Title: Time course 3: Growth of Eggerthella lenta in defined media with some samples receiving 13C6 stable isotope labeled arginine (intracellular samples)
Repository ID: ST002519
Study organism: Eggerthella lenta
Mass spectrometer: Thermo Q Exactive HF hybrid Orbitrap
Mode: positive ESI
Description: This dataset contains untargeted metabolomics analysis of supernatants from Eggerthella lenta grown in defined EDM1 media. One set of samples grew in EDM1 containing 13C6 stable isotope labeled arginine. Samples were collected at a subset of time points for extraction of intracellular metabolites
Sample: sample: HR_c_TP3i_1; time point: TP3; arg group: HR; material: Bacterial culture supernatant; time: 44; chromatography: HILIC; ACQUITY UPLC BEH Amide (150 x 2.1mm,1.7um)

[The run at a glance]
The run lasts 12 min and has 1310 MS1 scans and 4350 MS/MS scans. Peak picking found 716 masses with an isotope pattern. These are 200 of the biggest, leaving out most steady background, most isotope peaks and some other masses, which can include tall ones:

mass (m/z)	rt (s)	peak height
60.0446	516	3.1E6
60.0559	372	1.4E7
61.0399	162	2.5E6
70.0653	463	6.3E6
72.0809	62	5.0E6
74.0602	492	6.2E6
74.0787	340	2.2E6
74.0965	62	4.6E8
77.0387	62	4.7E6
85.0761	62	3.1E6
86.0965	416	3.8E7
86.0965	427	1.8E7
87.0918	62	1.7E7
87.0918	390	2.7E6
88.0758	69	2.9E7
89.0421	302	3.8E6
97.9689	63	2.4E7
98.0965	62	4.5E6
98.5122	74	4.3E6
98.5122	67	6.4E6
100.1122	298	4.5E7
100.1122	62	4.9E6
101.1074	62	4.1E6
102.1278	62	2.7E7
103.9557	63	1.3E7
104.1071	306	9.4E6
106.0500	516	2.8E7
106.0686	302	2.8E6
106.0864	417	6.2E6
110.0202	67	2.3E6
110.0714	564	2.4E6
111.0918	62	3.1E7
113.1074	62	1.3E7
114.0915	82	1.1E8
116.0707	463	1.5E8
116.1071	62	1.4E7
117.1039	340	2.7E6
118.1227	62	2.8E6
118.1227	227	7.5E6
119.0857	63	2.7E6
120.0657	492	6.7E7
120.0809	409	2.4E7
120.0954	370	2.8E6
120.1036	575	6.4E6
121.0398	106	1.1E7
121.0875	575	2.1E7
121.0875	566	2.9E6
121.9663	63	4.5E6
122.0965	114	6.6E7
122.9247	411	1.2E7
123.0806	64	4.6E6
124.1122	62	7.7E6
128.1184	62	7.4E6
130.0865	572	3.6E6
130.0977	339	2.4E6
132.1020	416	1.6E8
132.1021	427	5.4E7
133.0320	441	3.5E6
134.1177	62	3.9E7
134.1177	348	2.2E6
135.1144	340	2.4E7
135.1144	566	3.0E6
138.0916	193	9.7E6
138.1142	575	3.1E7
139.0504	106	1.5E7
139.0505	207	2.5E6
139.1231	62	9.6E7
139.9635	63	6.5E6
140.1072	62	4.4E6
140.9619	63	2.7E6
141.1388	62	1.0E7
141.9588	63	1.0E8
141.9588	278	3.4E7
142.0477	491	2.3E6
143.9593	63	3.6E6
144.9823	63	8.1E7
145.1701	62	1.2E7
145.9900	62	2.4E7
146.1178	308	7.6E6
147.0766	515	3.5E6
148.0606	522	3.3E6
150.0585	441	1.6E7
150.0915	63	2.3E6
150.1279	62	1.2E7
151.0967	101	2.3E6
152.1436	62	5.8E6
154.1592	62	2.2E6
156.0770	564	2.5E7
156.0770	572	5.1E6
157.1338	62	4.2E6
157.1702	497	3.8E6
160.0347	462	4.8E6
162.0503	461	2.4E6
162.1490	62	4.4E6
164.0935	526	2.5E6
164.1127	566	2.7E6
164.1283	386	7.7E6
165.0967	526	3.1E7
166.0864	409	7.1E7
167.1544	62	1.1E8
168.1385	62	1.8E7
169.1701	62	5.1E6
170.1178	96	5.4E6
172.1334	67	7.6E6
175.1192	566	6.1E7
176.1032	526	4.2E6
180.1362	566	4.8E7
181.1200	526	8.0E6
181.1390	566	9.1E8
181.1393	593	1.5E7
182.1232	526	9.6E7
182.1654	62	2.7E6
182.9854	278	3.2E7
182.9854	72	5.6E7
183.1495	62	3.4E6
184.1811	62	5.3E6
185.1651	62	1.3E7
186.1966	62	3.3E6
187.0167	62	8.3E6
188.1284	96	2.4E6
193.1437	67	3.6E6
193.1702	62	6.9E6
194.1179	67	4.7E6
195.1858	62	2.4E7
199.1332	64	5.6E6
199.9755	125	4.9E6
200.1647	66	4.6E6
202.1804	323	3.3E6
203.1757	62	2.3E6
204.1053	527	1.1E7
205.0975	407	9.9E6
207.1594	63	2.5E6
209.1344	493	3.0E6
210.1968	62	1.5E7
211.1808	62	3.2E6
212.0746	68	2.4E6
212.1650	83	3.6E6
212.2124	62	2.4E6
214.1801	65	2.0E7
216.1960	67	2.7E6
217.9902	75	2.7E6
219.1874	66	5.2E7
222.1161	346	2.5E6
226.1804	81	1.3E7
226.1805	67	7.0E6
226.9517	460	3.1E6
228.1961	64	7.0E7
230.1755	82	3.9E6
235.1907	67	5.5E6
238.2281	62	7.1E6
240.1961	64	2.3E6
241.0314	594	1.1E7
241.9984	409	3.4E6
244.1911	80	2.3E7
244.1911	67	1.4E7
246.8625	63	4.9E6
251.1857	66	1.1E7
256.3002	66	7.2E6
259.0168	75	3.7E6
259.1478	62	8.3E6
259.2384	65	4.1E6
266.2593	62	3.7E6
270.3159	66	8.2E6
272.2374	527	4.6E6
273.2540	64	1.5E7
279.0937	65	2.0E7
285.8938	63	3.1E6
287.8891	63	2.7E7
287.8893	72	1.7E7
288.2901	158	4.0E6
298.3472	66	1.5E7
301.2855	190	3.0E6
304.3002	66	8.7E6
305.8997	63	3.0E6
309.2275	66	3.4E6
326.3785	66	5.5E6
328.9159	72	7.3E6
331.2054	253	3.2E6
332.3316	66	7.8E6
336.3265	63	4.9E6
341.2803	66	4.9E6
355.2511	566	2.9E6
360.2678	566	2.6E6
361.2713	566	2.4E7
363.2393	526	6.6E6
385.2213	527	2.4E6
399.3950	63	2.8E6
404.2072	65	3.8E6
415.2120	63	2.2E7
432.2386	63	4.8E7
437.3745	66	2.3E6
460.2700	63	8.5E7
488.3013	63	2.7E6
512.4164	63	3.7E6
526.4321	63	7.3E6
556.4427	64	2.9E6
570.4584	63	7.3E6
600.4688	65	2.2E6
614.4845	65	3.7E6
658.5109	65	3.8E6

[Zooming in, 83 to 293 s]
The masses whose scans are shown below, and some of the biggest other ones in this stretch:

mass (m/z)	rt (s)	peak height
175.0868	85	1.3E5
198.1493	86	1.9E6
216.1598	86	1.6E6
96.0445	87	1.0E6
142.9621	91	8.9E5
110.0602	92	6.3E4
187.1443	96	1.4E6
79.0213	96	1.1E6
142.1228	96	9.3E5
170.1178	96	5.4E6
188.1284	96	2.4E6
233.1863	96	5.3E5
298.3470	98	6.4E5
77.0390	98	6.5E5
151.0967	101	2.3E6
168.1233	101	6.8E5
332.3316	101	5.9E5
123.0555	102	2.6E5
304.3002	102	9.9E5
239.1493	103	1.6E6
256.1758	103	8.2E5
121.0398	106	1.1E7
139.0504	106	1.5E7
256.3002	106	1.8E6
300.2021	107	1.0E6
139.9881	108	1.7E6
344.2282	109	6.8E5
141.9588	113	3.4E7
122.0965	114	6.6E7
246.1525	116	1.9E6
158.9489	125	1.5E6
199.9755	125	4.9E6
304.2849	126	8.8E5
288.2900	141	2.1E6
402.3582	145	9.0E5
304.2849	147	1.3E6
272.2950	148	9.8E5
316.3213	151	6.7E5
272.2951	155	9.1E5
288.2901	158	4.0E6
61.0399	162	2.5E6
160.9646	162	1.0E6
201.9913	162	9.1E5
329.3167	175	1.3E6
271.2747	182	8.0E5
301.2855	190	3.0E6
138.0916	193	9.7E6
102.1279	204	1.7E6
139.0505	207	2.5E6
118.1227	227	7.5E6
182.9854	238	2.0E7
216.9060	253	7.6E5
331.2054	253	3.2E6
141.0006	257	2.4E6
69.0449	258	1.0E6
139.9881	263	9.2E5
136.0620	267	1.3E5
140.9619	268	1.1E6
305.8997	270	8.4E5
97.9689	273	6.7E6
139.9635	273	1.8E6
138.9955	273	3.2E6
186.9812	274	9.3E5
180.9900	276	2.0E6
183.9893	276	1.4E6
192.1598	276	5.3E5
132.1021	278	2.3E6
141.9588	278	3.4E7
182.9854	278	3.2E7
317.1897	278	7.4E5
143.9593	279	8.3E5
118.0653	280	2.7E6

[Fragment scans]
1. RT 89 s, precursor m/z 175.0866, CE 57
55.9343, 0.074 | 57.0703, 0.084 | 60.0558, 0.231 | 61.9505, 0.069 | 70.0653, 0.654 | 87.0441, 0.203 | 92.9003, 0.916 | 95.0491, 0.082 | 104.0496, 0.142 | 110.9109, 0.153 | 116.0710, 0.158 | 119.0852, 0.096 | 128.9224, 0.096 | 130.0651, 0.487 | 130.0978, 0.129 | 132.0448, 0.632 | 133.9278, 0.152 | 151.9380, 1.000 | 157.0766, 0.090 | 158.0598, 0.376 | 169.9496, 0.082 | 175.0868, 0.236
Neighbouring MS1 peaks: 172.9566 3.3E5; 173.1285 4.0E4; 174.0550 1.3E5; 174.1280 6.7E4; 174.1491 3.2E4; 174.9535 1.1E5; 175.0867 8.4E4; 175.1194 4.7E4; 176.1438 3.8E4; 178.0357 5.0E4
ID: Ion formula probably C10H11N2O+. This spectrum alone may not be enough to confirm it. The spectrum may be mixed.

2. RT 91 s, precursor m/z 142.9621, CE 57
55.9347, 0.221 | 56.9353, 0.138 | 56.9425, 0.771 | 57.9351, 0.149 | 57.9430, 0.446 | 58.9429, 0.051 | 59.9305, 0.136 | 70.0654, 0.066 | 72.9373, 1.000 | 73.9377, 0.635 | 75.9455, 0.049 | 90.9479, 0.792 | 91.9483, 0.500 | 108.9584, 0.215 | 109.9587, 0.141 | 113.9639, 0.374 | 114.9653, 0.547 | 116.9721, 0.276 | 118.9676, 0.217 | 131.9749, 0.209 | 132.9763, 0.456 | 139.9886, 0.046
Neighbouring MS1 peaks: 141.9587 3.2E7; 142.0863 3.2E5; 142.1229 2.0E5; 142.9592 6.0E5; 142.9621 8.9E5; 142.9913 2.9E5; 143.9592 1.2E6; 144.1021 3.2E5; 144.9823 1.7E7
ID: Likely inorganic or metal-containing ion. Confidence 0.80. The spectrum may be mixed.

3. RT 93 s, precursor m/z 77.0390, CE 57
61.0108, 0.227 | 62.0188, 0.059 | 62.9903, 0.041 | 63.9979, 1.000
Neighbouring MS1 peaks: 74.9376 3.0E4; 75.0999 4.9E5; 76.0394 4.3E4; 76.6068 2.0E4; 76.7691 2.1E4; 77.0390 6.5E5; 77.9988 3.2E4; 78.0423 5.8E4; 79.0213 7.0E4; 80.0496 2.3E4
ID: Ion formula C6H5+; adduct and structure open. May be an in-source fragment. Some main peaks are unassigned, so the spectrum may be mixed.

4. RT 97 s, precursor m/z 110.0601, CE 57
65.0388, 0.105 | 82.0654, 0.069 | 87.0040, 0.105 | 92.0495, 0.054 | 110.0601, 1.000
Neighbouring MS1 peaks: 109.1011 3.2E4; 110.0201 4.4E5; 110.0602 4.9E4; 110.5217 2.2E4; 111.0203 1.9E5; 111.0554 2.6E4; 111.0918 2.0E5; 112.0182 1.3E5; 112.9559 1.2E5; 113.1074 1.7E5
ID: Ion formula C6H8NO+; adduct and structure open. Confidence 1.00. The spectrum may be mixed.
Possible structures for C6H7NO [M+H]+ (probability): 12% 2-aminophenol, Nc1ccccc1O | 88% none of these
Peaks: 110.0601 C6H8NO+ (precursor) | 92.0495 C6H6N+ loss of H2O | 82.0654 C5H8N+ loss of CO | 65.0388 C5H5+ loss of CH3NO

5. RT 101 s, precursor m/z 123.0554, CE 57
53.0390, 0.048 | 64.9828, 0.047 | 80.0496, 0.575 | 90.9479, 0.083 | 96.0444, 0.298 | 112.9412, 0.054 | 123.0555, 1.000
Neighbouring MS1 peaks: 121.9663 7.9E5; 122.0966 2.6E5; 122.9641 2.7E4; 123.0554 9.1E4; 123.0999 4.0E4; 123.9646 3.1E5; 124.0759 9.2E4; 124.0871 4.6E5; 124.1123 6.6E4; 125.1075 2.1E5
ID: [M+H]+ of C6H6N2O, probably Nicotinamide, NC(=O)c1cccnc1. Confidence 0.86.
Possible structures for C6H6N2O [M+H]+ (probability): 86% Nicotinamide, NC(=O)c1cccnc1 | 4% Isonicotinamide, NC(=O)c1ccncc1 | 10% none of these
Peaks: 123.0555 C6H7N2O+ (precursor) | 96.0444 C5H6NO+ loss of HCN | 80.0496 C5H6N+ loss of HNCO | 53.0390 C4H5+ loss of C2H2N2O

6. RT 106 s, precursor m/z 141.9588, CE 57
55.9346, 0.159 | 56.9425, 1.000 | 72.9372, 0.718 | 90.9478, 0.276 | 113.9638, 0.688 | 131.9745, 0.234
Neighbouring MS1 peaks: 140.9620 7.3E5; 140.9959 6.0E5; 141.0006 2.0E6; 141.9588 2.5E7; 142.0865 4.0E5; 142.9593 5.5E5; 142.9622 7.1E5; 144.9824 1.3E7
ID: Likely inorganic or metal-containing ion. Confidence 0.80.

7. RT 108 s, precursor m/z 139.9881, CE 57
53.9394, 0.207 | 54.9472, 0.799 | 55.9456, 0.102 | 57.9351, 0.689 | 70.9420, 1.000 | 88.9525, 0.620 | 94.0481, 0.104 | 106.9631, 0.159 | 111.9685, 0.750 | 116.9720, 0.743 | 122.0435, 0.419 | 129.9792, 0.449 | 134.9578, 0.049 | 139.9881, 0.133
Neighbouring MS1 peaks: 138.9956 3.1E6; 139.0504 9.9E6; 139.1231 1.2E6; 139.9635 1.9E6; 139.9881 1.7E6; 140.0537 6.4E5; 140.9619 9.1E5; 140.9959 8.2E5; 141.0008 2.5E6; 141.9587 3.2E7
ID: Likely inorganic or metal-containing ion. Confidence 0.80. The spectrum may be mixed.

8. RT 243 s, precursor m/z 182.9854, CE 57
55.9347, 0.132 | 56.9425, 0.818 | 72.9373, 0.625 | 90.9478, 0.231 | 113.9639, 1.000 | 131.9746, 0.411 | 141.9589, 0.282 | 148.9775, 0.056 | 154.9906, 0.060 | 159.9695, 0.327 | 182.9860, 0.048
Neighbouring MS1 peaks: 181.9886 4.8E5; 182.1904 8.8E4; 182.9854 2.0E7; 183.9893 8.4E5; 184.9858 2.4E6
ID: Likely inorganic or metal-containing ion. Confidence 0.80.

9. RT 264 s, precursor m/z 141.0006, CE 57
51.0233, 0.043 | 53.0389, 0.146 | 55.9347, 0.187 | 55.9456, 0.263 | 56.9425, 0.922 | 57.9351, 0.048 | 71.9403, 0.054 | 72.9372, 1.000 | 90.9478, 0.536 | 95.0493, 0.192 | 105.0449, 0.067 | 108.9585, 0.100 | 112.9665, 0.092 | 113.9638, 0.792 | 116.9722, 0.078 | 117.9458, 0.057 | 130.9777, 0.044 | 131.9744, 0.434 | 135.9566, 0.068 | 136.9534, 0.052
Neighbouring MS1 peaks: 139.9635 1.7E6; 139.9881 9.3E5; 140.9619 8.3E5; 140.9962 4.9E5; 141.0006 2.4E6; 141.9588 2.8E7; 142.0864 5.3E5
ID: Likely inorganic or metal-containing ion. Confidence 0.80.

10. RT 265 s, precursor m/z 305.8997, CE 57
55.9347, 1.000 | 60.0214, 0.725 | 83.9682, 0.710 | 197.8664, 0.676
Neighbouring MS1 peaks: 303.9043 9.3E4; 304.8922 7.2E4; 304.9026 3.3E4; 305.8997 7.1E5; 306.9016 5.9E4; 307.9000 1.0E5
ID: Likely inorganic or metal-containing ion. Confidence 0.65.

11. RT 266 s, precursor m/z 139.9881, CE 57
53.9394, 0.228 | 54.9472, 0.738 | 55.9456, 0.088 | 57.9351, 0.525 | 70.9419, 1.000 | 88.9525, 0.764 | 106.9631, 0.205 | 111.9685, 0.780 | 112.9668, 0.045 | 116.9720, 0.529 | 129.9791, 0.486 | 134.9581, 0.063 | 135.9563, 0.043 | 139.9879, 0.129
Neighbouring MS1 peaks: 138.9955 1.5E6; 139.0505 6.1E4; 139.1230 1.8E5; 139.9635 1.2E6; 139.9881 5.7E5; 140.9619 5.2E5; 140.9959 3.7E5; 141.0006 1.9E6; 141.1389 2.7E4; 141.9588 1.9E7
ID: Likely inorganic or metal-containing ion. Confidence 0.80. The spectrum may be mixed.

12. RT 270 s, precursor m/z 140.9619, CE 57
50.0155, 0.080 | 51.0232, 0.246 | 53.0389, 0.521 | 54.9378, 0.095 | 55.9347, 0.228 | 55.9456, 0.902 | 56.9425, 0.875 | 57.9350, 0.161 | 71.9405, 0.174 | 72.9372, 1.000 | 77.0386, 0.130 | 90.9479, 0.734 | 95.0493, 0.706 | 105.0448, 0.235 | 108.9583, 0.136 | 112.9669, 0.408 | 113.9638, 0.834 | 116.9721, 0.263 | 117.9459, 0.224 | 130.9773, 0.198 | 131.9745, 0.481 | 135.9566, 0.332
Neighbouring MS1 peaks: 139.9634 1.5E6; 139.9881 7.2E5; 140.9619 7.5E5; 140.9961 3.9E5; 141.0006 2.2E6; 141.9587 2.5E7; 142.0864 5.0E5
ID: Likely inorganic or metal-containing ion. Confidence 0.80. The spectrum may be mixed.

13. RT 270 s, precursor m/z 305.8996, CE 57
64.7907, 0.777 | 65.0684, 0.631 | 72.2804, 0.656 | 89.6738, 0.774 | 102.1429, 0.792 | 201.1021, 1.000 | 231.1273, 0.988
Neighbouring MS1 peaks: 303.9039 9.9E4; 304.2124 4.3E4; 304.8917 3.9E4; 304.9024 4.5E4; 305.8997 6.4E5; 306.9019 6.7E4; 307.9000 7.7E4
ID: Likely inorganic or metal-containing ion. This scan alone may not settle the call. Confidence 0.78.

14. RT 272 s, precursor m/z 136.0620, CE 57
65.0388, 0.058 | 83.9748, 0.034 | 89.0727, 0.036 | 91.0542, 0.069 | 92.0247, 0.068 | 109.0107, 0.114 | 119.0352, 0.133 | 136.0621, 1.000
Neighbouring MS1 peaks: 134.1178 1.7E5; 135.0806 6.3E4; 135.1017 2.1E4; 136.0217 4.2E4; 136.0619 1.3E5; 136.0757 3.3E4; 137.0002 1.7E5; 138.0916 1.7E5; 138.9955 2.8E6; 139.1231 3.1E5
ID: Ion formula C5H6N5+; adduct and structure open.

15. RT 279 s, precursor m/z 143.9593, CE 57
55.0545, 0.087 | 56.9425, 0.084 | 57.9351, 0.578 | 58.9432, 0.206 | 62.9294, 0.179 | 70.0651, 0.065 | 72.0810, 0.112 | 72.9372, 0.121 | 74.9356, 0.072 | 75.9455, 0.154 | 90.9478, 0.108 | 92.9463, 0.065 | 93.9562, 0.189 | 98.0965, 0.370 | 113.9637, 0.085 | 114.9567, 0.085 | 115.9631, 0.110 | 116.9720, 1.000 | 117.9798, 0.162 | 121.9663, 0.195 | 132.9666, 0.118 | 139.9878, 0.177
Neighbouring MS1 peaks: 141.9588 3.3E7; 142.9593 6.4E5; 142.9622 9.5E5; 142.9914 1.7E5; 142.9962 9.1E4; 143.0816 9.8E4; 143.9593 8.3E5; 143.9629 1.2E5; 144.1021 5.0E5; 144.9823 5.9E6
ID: Likely inorganic or metal-containing ion. Confidence 0.80.

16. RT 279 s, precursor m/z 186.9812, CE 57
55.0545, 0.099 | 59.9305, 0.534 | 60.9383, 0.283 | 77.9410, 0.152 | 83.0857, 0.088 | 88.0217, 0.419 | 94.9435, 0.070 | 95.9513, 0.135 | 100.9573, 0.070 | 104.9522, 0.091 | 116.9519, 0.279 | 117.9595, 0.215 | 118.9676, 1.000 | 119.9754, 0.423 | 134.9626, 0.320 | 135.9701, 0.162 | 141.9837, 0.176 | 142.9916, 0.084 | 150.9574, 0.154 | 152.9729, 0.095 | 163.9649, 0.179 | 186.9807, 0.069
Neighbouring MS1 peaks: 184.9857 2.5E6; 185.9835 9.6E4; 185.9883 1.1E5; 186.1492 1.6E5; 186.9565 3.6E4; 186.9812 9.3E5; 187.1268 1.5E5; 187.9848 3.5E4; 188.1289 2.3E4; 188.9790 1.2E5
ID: Likely inorganic or metal-containing ion. Confidence 0.80.

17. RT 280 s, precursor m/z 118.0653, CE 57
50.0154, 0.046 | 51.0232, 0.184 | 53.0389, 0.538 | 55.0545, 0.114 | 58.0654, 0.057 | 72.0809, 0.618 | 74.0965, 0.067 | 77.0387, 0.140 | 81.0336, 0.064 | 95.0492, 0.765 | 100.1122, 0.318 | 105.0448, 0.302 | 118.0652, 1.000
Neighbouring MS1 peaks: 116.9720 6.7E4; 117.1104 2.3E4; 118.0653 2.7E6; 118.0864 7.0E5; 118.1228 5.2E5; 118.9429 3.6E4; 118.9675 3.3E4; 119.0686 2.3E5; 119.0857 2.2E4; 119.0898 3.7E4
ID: Ion formula C8H8N+; adduct and structure open.

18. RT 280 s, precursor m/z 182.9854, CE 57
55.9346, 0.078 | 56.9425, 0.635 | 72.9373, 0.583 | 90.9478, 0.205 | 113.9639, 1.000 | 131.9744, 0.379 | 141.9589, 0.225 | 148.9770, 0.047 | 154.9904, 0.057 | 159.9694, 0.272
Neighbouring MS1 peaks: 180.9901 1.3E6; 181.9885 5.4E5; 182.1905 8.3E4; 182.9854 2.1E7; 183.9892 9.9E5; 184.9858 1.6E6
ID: Likely inorganic or metal-containing ion. Confidence 0.80.

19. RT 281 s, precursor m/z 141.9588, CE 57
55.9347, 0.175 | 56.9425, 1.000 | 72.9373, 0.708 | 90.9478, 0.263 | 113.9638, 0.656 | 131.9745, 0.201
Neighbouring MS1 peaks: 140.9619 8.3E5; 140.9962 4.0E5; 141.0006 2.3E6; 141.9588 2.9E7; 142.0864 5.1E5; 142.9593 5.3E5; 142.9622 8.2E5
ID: Likely inorganic or metal-containing ion. Confidence 0.80.

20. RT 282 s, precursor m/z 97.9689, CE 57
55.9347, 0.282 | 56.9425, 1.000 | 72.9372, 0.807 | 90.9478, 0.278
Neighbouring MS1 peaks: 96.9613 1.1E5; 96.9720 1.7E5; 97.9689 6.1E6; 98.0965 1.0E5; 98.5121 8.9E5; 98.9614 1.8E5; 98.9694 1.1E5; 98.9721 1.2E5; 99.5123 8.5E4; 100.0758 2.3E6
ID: Likely inorganic or metal-containing ion. Confidence 0.80.

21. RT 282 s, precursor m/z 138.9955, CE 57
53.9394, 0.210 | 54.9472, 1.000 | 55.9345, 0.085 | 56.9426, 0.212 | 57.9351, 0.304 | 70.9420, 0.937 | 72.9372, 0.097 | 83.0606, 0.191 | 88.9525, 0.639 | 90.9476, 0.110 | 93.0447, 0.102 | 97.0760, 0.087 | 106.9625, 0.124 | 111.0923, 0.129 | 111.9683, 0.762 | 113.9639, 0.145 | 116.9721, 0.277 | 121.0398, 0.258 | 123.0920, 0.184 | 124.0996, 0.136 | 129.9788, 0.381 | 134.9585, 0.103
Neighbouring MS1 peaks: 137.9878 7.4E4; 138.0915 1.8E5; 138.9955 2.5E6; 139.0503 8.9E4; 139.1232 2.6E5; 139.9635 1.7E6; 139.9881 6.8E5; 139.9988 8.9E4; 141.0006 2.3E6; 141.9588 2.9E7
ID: Likely inorganic or metal-containing ion. Confidence 0.80.

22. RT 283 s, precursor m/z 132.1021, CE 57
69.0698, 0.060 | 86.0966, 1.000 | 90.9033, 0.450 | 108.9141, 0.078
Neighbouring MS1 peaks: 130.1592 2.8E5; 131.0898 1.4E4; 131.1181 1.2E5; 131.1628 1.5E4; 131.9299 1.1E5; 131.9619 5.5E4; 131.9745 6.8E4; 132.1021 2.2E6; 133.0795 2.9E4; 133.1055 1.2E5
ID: [M+H]+ of C6H13NO2; a weak lead is Leucine, CC(C)CC(N)C(=O)O or something close to it. Confidence 0.55.
Peaks: 86.0966 C5H12N+ loss of CH2O2 | 69.0698 C5H9+ loss of CH5NO2

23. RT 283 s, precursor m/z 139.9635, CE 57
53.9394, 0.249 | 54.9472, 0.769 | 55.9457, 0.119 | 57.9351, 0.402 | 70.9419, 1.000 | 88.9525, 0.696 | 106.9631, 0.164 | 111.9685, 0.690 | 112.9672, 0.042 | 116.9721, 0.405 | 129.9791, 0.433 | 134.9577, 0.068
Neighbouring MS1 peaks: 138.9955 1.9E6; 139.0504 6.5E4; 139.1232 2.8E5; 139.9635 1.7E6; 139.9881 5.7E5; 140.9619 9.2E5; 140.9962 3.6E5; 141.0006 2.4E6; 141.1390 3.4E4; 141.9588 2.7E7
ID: Likely inorganic or metal-containing ion. Confidence 0.80.

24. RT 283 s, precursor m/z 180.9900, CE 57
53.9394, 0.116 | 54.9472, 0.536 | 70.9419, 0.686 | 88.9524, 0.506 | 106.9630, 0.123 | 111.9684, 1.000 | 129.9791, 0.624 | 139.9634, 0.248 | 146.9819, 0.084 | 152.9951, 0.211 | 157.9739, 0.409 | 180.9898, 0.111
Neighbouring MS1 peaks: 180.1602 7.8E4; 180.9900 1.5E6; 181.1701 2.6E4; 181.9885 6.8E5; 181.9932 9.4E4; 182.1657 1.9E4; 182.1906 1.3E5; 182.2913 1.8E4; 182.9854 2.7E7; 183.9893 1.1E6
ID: Likely inorganic or metal-containing ion. Confidence 0.80.

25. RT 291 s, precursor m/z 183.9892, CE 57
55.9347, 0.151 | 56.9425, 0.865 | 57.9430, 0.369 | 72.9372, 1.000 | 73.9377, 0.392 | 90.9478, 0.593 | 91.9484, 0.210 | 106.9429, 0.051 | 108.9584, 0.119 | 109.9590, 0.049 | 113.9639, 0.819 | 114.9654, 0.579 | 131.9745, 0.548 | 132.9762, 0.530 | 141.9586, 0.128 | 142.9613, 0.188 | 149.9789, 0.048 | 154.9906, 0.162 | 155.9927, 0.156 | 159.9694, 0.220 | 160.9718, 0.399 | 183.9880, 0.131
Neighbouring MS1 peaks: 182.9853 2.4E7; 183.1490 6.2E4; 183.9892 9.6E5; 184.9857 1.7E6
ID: Likely inorganic or metal-containing ion. Confidence 0.80.

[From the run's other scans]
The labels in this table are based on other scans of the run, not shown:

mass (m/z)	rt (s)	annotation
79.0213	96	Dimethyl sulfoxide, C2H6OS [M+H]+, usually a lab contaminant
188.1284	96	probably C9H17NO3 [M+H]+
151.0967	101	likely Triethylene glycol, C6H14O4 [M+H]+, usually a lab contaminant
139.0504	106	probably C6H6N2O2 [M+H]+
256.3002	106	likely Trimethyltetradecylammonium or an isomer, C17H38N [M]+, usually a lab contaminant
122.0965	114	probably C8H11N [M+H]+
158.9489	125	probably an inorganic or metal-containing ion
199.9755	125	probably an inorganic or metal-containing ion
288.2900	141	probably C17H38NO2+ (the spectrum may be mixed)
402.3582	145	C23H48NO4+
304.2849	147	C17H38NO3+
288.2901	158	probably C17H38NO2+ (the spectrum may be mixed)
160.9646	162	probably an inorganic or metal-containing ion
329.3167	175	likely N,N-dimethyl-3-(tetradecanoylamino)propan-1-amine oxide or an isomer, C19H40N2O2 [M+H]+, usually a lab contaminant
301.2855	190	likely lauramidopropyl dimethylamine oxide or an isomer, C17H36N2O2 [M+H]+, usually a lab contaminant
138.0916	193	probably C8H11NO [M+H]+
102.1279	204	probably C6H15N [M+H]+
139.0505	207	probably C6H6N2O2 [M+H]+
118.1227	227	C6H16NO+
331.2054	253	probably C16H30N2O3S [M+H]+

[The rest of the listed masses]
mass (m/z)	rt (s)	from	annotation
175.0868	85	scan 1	tentatively C10H11N2O+ (the spectrum may be mixed)
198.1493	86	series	probably an ethoxylated polymer, in a series with steps of C2H4O
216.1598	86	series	probably an ethoxylated polymer, in a series with steps of C2H4O
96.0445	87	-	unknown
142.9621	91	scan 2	probably an inorganic or metal-containing ion
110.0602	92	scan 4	C6H8NO+ (the spectrum may be mixed)
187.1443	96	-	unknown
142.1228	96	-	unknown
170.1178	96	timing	probably [M+H-H2O]+ of the molecule that gives 188.1284 (C9H17NO3)
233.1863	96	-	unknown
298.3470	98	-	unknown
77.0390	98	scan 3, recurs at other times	probably C6H5+ (the spectrum may be mixed) (perhaps background, or a peak's tail)
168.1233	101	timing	probably [M+NH4]+ of the molecule that gives 151.0967 (likely Triethylene glycol), usually a lab contaminant
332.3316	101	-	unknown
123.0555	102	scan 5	likely Nicotinamide, C6H6N2O [M+H]+
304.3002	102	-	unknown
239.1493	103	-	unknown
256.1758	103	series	probably an ethoxylated polymer, in a series with steps of C2H4O
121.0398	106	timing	probably [M+H-H2O]+ of the molecule that gives 139.0504 (C6H6N2O2)
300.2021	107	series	probably an ethoxylated polymer, in a series with steps of C2H4O
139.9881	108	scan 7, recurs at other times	probably an inorganic or metal-containing ion (perhaps background, or a peak's tail)
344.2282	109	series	probably an ethoxylated polymer, in a series with steps of C2H4O
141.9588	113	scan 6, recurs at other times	probably an inorganic or metal-containing ion (perhaps background, or a peak's tail)
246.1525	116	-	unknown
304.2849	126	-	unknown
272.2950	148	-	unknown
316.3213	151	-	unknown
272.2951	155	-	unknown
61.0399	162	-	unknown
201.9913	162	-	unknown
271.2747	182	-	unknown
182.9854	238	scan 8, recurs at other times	probably an inorganic or metal-containing ion (perhaps background, or a peak's tail)
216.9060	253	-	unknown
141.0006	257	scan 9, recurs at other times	probably an inorganic or metal-containing ion (perhaps background, or a peak's tail)
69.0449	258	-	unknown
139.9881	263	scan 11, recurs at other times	probably an inorganic or metal-containing ion (perhaps background, or a peak's tail)
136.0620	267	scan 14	probably C5H6N5+
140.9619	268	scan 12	probably an inorganic or metal-containing ion
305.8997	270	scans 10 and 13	probably an inorganic or metal-containing ion
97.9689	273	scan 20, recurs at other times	probably an inorganic or metal-containing ion (perhaps background, or a peak's tail)
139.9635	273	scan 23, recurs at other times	probably an inorganic or metal-containing ion (perhaps background, or a peak's tail)
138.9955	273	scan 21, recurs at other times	probably an inorganic or metal-containing ion (perhaps background, or a peak's tail)
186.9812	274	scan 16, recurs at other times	probably an inorganic or metal-containing ion (perhaps background, or a peak's tail)
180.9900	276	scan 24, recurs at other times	probably an inorganic or metal-containing ion (perhaps background, or a peak's tail)
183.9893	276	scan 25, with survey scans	probably an isotope peak of 182.9854
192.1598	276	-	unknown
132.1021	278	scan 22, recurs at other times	tentatively Leucine or an isomer, C6H13NO2 [M+H]+ (perhaps background, or a peak's tail)
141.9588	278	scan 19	probably an inorganic or metal-containing ion
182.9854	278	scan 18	probably an inorganic or metal-containing ion
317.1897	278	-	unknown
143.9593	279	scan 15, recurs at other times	probably an inorganic or metal-containing ion (perhaps background, or a peak's tail)
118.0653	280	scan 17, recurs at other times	probably C8H8N+ (perhaps background, or a peak's tail)

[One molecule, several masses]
- At 96 s, 2 masses probably come from one molecule, C9H17NO3: 188.1284 [M+H]+ and 170.1178 [M+H-H2O]+.
- At 101 s, 2 masses probably come from one molecule, likely Triethylene glycol (C6H14O4), usually a lab contaminant: 151.0967 [M+H]+ and 168.1233 [M+NH4]+.
- At 106 s, 2 masses probably come from one molecule, C6H6N2O2: 139.0504 [M+H]+ and 121.0398 [M+H-H2O]+.